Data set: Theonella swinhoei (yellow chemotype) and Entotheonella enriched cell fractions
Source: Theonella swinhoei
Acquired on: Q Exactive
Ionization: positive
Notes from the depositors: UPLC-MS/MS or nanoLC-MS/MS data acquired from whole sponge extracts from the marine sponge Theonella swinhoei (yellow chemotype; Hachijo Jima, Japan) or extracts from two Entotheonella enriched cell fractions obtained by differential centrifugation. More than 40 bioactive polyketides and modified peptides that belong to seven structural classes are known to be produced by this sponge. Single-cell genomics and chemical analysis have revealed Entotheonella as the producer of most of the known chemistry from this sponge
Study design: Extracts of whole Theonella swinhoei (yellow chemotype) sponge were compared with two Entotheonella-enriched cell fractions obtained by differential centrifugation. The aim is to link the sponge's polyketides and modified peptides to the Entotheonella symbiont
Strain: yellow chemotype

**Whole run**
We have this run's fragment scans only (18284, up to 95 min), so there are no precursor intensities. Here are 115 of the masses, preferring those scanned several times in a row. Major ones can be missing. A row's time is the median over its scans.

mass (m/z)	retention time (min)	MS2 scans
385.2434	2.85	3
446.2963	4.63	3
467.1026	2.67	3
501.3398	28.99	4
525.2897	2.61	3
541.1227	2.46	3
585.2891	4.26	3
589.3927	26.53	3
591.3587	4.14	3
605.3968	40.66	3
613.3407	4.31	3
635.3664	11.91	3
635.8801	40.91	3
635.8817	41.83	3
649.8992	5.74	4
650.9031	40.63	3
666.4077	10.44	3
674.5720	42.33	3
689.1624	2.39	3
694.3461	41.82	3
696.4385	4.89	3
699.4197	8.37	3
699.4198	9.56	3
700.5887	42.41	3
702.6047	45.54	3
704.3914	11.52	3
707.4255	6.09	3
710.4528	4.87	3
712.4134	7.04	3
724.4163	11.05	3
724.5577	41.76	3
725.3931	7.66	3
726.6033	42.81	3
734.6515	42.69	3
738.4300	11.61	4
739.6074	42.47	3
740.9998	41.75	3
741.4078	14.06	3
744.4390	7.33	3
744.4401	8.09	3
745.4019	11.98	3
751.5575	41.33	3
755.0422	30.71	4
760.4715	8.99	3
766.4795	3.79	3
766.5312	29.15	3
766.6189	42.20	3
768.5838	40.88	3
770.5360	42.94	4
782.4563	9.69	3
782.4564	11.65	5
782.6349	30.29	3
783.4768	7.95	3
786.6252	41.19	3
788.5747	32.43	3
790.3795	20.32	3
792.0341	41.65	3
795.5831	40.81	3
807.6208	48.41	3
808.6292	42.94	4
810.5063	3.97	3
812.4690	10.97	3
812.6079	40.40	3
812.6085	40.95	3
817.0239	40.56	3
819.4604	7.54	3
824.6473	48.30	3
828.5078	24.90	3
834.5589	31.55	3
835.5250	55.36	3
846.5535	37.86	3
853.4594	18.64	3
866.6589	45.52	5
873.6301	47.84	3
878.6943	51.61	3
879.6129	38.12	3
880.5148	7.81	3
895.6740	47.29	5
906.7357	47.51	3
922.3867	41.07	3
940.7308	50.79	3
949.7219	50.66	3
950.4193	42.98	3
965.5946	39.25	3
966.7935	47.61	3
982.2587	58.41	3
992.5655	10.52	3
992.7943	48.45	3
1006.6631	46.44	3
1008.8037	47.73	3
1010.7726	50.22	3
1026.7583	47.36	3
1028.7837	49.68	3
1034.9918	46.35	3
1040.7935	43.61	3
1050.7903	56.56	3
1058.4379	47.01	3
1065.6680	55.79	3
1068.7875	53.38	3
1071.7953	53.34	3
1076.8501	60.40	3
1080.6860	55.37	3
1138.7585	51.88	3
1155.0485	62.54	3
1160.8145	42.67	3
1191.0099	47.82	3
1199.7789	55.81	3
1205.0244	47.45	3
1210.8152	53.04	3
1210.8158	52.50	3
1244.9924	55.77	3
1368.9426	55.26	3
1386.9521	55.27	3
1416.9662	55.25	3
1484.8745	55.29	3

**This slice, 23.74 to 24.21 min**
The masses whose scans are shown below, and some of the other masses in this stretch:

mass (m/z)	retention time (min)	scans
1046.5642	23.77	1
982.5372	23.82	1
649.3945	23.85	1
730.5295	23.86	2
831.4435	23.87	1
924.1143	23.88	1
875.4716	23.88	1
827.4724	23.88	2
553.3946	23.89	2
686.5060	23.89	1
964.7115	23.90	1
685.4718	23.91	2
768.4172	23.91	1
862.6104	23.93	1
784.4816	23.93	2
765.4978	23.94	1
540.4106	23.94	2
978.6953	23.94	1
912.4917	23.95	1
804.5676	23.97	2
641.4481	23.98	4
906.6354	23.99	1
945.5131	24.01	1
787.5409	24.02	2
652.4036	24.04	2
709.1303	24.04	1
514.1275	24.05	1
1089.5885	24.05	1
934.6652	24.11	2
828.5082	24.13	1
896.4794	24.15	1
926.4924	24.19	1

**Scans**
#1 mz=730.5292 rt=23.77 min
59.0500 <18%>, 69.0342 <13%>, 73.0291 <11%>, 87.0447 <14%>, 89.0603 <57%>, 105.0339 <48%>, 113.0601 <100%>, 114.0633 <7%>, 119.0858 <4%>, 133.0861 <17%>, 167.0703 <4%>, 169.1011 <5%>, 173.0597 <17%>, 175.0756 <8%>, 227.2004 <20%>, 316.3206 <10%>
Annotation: Best ion formula, uncertain: C36H76NO13+.
Peak assignments: 59.0500 = C3H7O+; 69.0342 = C4H5O+; 73.0291 = C3H5O2+; 87.0447 = C4H7O2+; 89.0603 = C4H9O2+; 105.0339 = C7H5O+; 113.0601 = C6H9O2+; 119.0858 = C9H11+; 167.0703 = C9H11O3+; 169.1011 = C13H13+; 175.0756 = C11H11O2+; 227.2004 = C14H27O2+; 316.3206 = C19H42NO2+
Chance of each structure for C36H72O13 [M+NH4]+: CCCCCCCCCCCC(=O)OCCOCCOCCOCCOCCOCCOCCOCCOCCOCCOCCOCC (0.13); none of these (0.87)

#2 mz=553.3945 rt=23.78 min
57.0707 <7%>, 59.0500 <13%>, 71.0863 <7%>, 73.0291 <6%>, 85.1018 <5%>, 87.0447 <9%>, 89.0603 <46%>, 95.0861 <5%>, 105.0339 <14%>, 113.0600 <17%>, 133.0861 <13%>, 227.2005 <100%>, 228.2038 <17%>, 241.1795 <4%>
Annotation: Best ion formula, uncertain: C28H57O10+.
Peak assignments: 57.0707 = C4H9+; 59.0500 = C3H7O+; 71.0863 = C5H11+; 73.0291 = C3H5O2+; 85.1018 = C6H13+; 87.0447 = C4H7O2+; 89.0603 = C4H9O2+; 95.0861 = C7H11+; 105.0339 = C7H5O+; 113.0600 = C6H9O2+; 227.2005 = C14H27O2+; 241.1795 = C14H25O3+

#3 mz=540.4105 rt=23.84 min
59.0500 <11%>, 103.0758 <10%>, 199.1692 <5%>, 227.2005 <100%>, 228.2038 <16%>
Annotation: C27H58NO9+; most likely C27H54O9 as [M+NH4]+. No structure assigned. Class: Fatty Acyls.
Peak assignments: 59.0500 = C3H7O+; 103.0758 = C5H11O2+; 199.1692 = C12H23O2+; 227.2005 = C14H27O2+
Chance of each structure for C27H54O9 [M+NH4]+: CCCCCCCCCCCC(=O)OCCOCCOCCOCCOCCOCCOCCOC (0.54); none of these (0.46)

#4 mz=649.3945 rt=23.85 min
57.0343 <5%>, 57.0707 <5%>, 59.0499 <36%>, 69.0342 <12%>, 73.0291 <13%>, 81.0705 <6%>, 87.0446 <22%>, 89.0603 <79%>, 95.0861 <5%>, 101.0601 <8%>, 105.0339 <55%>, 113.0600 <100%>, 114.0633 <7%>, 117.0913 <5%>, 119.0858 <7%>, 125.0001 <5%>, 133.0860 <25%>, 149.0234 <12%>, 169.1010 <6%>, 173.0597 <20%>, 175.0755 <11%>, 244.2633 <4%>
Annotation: C31H62KO11+; most likely C31H62O11 as [M+K]+. No structure assigned. This ion alone may not settle the call.
Peak assignments: 57.0343 = C3H5O+; 57.0707 = C4H9+; 59.0499 = C3H7O+; 69.0342 = C4H5O+; 73.0291 = C3H5O2+; 81.0705 = C6H9+; 87.0446 = C4H7O2+; 89.0603 = C4H9O2+; 95.0861 = C7H11+; 101.0601 = C5H9O2+; 105.0339 = C7H5O+; 113.0600 = C6H9O2+; 117.0913 = C6H13O2+; 119.0858 = C9H11+; 125.0001 = C4H6KO2+; 175.0755 = C11H11O2+

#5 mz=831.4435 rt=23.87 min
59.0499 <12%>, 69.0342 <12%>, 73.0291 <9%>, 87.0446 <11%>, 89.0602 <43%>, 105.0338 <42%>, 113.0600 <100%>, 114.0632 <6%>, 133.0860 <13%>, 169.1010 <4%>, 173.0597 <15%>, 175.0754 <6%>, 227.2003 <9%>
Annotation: Fragments with one fitting formula: 89.0602 C4H9O2+, 87.0446 C4H7O2+, 73.0291 C3H5O2+, 59.0499 C3H7O+. Possible markers: 89.0602 (polyethylene glycol unit). No formula scored well. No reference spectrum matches.

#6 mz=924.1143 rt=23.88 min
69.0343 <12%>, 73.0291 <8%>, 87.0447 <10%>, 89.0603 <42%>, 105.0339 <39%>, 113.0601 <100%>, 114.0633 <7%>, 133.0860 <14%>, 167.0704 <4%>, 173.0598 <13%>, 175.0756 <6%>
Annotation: Fragments with one fitting formula: 89.0603 C4H9O2+, 87.0447 C4H7O2+, 73.0291 C3H5O2+. Possible markers: 89.0603 (polyethylene glycol unit). No formula scored well. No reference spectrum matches.

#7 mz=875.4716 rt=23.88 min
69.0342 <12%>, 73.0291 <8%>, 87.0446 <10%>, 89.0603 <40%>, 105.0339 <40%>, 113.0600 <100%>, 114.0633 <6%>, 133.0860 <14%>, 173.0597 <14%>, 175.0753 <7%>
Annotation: Fragments with one fitting formula: 89.0603 C4H9O2+, 87.0446 C4H7O2+, 73.0291 C3H5O2+. Possible markers: 89.0603 (polyethylene glycol unit). No formula scored well. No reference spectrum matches.

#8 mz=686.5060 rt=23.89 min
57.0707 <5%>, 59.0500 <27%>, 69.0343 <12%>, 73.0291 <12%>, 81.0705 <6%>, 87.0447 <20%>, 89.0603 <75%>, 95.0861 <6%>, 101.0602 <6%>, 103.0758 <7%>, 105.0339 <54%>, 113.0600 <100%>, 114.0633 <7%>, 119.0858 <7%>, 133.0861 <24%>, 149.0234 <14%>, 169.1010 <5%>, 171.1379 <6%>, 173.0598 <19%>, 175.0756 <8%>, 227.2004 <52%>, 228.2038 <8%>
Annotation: Best ion formula, uncertain: C34H72NO12+. This spectrum alone may not be enough to confirm it.
Peak assignments: 57.0707 = C4H9+; 59.0500 = C3H7O+; 69.0343 = C4H5O+; 73.0291 = C3H5O2+; 81.0705 = C6H9+; 87.0447 = C4H7O2+; 89.0603 = C4H9O2+; 95.0861 = C7H11+; 101.0602 = C5H9O2+; 103.0758 = C5H11O2+; 105.0339 = C7H5O+; 113.0600 = C6H9O2+; 119.0858 = C9H11+; 169.1010 = C13H13+; 171.1379 = C10H19O2+; 175.0756 = C11H11O2+; 227.2004 = C14H27O2+
Chance of each structure for C34H68O12 [M+NH4]+: CCCCCCCCCCCCOCCOCCOCCOCCOCCOCCOCCOCCOCCOCCOC(C)=O (0.27); none of these (0.73)

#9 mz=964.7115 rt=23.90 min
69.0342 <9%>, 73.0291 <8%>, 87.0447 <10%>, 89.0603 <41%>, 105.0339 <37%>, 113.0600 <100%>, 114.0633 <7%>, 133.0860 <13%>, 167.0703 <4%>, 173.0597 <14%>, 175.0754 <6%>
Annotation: Fragments with one fitting formula: 89.0603 C4H9O2+, 87.0447 C4H7O2+, 73.0291 C3H5O2+. Possible markers: 89.0603 (polyethylene glycol unit). No formula scored well. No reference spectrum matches.

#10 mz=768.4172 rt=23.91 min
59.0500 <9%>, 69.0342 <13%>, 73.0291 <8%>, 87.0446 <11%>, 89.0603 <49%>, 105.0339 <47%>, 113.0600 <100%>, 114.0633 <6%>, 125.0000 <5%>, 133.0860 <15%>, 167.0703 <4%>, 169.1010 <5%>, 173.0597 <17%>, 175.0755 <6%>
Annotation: Fragments with one fitting formula: 89.0603 C4H9O2+, 87.0446 C4H7O2+, 73.0291 C3H5O2+, 59.0500 C3H7O+. Possible markers: 89.0603 (polyethylene glycol unit). No formula scored well. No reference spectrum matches.

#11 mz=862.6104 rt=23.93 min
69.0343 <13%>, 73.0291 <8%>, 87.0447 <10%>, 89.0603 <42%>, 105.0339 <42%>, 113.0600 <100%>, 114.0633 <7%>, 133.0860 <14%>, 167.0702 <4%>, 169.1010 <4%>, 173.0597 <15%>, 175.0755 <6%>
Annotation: Fragments with one fitting formula: 89.0603 C4H9O2+, 87.0447 C4H7O2+, 73.0291 C3H5O2+. Possible markers: 89.0603 (polyethylene glycol unit). No formula scored well. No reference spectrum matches.

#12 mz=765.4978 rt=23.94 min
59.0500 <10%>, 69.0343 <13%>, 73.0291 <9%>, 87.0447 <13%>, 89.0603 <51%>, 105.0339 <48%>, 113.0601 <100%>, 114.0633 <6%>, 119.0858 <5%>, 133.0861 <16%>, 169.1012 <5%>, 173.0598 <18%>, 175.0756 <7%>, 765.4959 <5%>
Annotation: [M+Na]+ of C37H74O14; a weak lead is CCCCCCCCCCCC(=O)OCCOCCOCCOCCOCCOCCOCCOCCOCCOCCOCCOCCOC or something close to it. This ion alone may not settle the call.
Peak assignments: 59.0500 = C3H7O+; 69.0343 = C4H5O+; 73.0291 = C3H5O2+; 87.0447 = C4H7O2+; 89.0603 = C4H9O2+; 105.0339 = C7H5O+; 113.0601 = C6H9O2+; 119.0858 = C9H11+; 765.4959 = C37H74NaO14+ precursor

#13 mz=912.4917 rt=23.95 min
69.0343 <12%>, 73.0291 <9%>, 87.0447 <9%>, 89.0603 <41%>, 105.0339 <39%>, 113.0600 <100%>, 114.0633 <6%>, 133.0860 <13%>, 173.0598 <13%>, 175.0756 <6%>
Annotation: Fragments with one fitting formula: 89.0603 C4H9O2+, 87.0447 C4H7O2+, 73.0291 C3H5O2+. Possible markers: 89.0603 (polyethylene glycol unit). No formula scored well. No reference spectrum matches.

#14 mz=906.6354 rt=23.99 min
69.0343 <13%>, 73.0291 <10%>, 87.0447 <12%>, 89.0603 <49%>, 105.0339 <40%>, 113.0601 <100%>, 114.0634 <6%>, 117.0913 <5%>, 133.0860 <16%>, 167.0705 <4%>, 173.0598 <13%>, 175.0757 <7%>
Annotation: Fragments with one fitting formula: 89.0603 C4H9O2+, 87.0447 C4H7O2+, 73.0291 C3H5O2+. Possible markers: 89.0603 (polyethylene glycol unit). No formula scored well. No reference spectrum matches.

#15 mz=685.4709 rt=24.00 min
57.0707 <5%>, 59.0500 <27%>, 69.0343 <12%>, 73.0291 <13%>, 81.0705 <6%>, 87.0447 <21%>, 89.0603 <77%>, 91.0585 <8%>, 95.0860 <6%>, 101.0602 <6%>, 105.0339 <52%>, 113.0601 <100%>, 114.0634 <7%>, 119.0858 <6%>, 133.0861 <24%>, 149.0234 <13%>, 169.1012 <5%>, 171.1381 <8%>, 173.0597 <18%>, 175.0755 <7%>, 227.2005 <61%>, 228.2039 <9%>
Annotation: Best ion formula, uncertain: C34H69O13+.
Peak assignments: 57.0707 = C4H9+; 59.0500 = C3H7O+; 69.0343 = C4H5O+; 73.0291 = C3H5O2+; 81.0705 = C6H9+; 87.0447 = C4H7O2+; 89.0603 = C4H9O2+; 95.0860 = C7H11+; 101.0602 = C5H9O2+; 105.0339 = C7H5O+; 113.0601 = C6H9O2+; 119.0858 = C9H11+; 169.1012 = C13H13+; 171.1381 = C10H19O2+; 175.0755 = C11H11O2+; 227.2005 = C14H27O2+

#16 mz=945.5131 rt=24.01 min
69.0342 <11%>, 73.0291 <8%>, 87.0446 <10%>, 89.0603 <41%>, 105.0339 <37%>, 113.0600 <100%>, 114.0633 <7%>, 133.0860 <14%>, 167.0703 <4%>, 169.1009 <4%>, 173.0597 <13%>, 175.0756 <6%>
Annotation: Fragments with one fitting formula: 89.0603 C4H9O2+, 87.0446 C4H7O2+, 73.0291 C3H5O2+. Possible markers: 89.0603 (polyethylene glycol unit). No formula scored well. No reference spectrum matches.

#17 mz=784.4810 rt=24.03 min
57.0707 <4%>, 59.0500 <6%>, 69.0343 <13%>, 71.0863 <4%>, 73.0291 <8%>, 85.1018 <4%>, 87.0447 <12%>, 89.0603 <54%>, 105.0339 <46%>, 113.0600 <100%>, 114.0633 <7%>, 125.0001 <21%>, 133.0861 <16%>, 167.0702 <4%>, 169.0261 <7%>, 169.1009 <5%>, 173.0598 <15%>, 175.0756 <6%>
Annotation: Fragments with one fitting formula: 89.0603 C4H9O2+, 87.0447 C4H7O2+, 73.0291 C3H5O2+, 59.0500 C3H7O+. Possible markers: 89.0603 (polyethylene glycol unit). No formula scored well. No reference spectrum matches.

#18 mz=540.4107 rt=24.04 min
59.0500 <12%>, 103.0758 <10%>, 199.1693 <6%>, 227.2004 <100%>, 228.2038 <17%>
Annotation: C27H58NO9+; most likely C27H54O9 as [M+NH4]+. No structure assigned. Class: Fatty Acyls.
Peak assignments: 59.0500 = C3H7O+; 103.0758 = C5H11O2+; 199.1693 = C12H23O2+; 227.2004 = C14H27O2+
Chance of each structure for C27H54O9 [M+NH4]+: CCCCCCCCCCCC(=O)OCCOCCOCCOCCOCCOCCOCCOC (0.54); none of these (0.46)

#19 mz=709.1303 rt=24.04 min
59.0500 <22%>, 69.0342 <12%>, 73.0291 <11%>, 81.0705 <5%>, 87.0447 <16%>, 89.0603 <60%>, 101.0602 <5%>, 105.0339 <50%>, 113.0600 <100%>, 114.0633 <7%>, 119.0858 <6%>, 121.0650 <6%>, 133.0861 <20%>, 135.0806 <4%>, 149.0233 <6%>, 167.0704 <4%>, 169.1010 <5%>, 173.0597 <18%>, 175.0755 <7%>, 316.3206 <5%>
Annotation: Fragments with one fitting formula: 89.0603 C4H9O2+, 87.0447 C4H7O2+, 73.0291 C3H5O2+, 59.0500 C3H7O+. Possible markers: 89.0603 (polyethylene glycol unit). Formula candidates: C30H29O20+ 0.19. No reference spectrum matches.

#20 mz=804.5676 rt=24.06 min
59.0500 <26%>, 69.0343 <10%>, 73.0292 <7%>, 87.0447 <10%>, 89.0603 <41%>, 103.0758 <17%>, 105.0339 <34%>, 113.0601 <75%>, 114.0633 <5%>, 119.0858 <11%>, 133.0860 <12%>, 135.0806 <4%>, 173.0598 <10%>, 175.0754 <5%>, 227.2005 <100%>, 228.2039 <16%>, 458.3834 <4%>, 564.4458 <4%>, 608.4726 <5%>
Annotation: [M+NH4]+ of C39H78O15; a weak lead is CCCCCCCCCCCC(=O)OCCOCCOCCOCCOCCOCCOCCOCCOCCOCCOCCOCCOCCOC or something close to it.
Peak assignments: 59.0500 = C3H7O+; 69.0343 = C4H5O+; 73.0292 = C3H5O2+; 87.0447 = C4H7O2+; 89.0603 = C4H9O2+; 103.0758 = C5H11O2+; 105.0339 = C7H5O+; 113.0601 = C6H9O2+; 119.0858 = C9H11+; 135.0806 = C9H11O+; 175.0754 = C11H11O2+; 227.2005 = C14H27O2+; 564.4458 = C30H62NO8+; 608.4726 = C32H66NO9+ loss of C7H16O6

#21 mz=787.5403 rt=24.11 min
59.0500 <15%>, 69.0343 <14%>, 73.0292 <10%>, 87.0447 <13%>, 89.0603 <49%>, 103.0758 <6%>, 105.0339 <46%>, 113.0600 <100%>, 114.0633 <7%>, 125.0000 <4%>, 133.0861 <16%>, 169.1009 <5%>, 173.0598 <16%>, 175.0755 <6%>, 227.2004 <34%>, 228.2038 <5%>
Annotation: Best ion formula, uncertain: C39H79O15+. This ion alone may not settle the call.
Peak assignments: 59.0500 = C3H7O+; 69.0343 = C4H5O+; 73.0292 = C3H5O2+; 87.0447 = C4H7O2+; 89.0603 = C4H9O2+; 103.0758 = C5H11O2+; 105.0339 = C7H5O+; 113.0600 = C6H9O2+; 169.1009 = C13H13+; 175.0755 = C11H11O2+; 227.2004 = C14H27O2+

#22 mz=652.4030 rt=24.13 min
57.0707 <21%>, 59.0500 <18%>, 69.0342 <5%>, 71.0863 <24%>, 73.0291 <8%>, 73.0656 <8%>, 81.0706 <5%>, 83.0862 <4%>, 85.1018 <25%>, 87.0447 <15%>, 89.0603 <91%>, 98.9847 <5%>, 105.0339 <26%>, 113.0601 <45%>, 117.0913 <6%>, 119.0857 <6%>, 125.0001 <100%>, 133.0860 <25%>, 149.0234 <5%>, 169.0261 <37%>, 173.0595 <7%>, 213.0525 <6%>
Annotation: Fragments with one fitting formula: 89.0603 C4H9O2+, 87.0447 C4H7O2+, 85.1018 C6H13+, 73.0291 C3H5O2+, 71.0863 C5H11+, 59.0500 C3H7O+, 57.0707 C4H9+. Possible markers: 89.0603 (polyethylene glycol unit). No formula scored well. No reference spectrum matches.

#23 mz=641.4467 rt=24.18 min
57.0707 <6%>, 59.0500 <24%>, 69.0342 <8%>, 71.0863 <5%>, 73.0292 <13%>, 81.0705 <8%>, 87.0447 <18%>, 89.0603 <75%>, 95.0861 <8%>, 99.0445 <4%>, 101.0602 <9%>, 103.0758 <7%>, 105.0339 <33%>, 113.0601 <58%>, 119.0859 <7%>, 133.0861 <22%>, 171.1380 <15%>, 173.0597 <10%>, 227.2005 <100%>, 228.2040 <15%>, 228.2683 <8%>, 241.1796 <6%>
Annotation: Best ion formula, uncertain: C32H65O12+.
Peak assignments: 57.0707 = C4H9+; 59.0500 = C3H7O+; 69.0342 = C4H5O+; 71.0863 = C5H11+; 73.0292 = C3H5O2+; 81.0705 = C6H9+; 87.0447 = C4H7O2+; 89.0603 = C4H9O2+; 95.0861 = C7H11+; 99.0445 = C5H7O2+; 101.0602 = C5H9O2+; 103.0758 = C5H11O2+; 105.0339 = C7H5O+; 113.0601 = C6H9O2+; 119.0859 = C9H11+; 171.1380 = C10H19O2+; 227.2005 = C14H27O2+; 241.1796 = C14H25O3+
Chance of each structure for C32H64O12 [M+H]+: CCCCCCCCCCCC(=O)OCCOCCOCCOCCOCCOCCOCCOCCOCCOCCO (0.21); none of these (0.79)

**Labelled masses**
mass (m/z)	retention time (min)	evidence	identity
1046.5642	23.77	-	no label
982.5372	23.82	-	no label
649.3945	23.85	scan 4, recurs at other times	probably C31H62O11 [M+K]+ (perhaps background, or a peak's tail)
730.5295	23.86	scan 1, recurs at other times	tentatively C36H76NO13+ (perhaps background, or a peak's tail)
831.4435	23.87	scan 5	no label
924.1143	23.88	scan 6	no label
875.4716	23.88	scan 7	no label
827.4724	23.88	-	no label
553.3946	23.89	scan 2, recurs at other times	tentatively C28H57O10+ (perhaps background, or a peak's tail)
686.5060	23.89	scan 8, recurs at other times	tentatively C34H72NO12+ (perhaps background, or a peak's tail)
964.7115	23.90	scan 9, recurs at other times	no label (perhaps background, or a peak's tail)
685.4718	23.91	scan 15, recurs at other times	tentatively C34H69O13+ (perhaps background, or a peak's tail)
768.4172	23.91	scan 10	no label
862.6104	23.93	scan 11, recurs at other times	no label (perhaps background, or a peak's tail)
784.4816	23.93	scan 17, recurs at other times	no label (perhaps background, or a peak's tail)
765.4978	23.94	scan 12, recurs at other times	tentatively CCCCCCCCCCCC(=O)OCCOCCOCCOCCOCCOCCOCCOCCOCCOCCOCCOCCOC or an isomer, C37H74O14 [M+Na]+, usually a lab contaminant (perhaps background, or a peak's tail)
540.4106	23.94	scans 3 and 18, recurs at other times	probably C27H54O9 [M+NH4]+ (perhaps background, or a peak's tail)
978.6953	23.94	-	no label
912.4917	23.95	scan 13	no label
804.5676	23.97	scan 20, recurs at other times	tentatively CCCCCCCCCCCC(=O)OCCOCCOCCOCCOCCOCCOCCOCCOCCOCCOCCOCCOCCOC or an isomer, C39H78O15 [M+NH4]+, usually a lab contaminant (perhaps background, or a peak's tail)
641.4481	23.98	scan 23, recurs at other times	tentatively C32H65O12+ (perhaps background, or a peak's tail)
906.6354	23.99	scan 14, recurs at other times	no label (perhaps background, or a peak's tail)
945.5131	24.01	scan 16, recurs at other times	no label (perhaps background, or a peak's tail)
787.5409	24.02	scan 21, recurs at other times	tentatively C39H79O15+ (perhaps background, or a peak's tail)
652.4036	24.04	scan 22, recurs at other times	no label (perhaps background, or a peak's tail)
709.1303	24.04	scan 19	no label
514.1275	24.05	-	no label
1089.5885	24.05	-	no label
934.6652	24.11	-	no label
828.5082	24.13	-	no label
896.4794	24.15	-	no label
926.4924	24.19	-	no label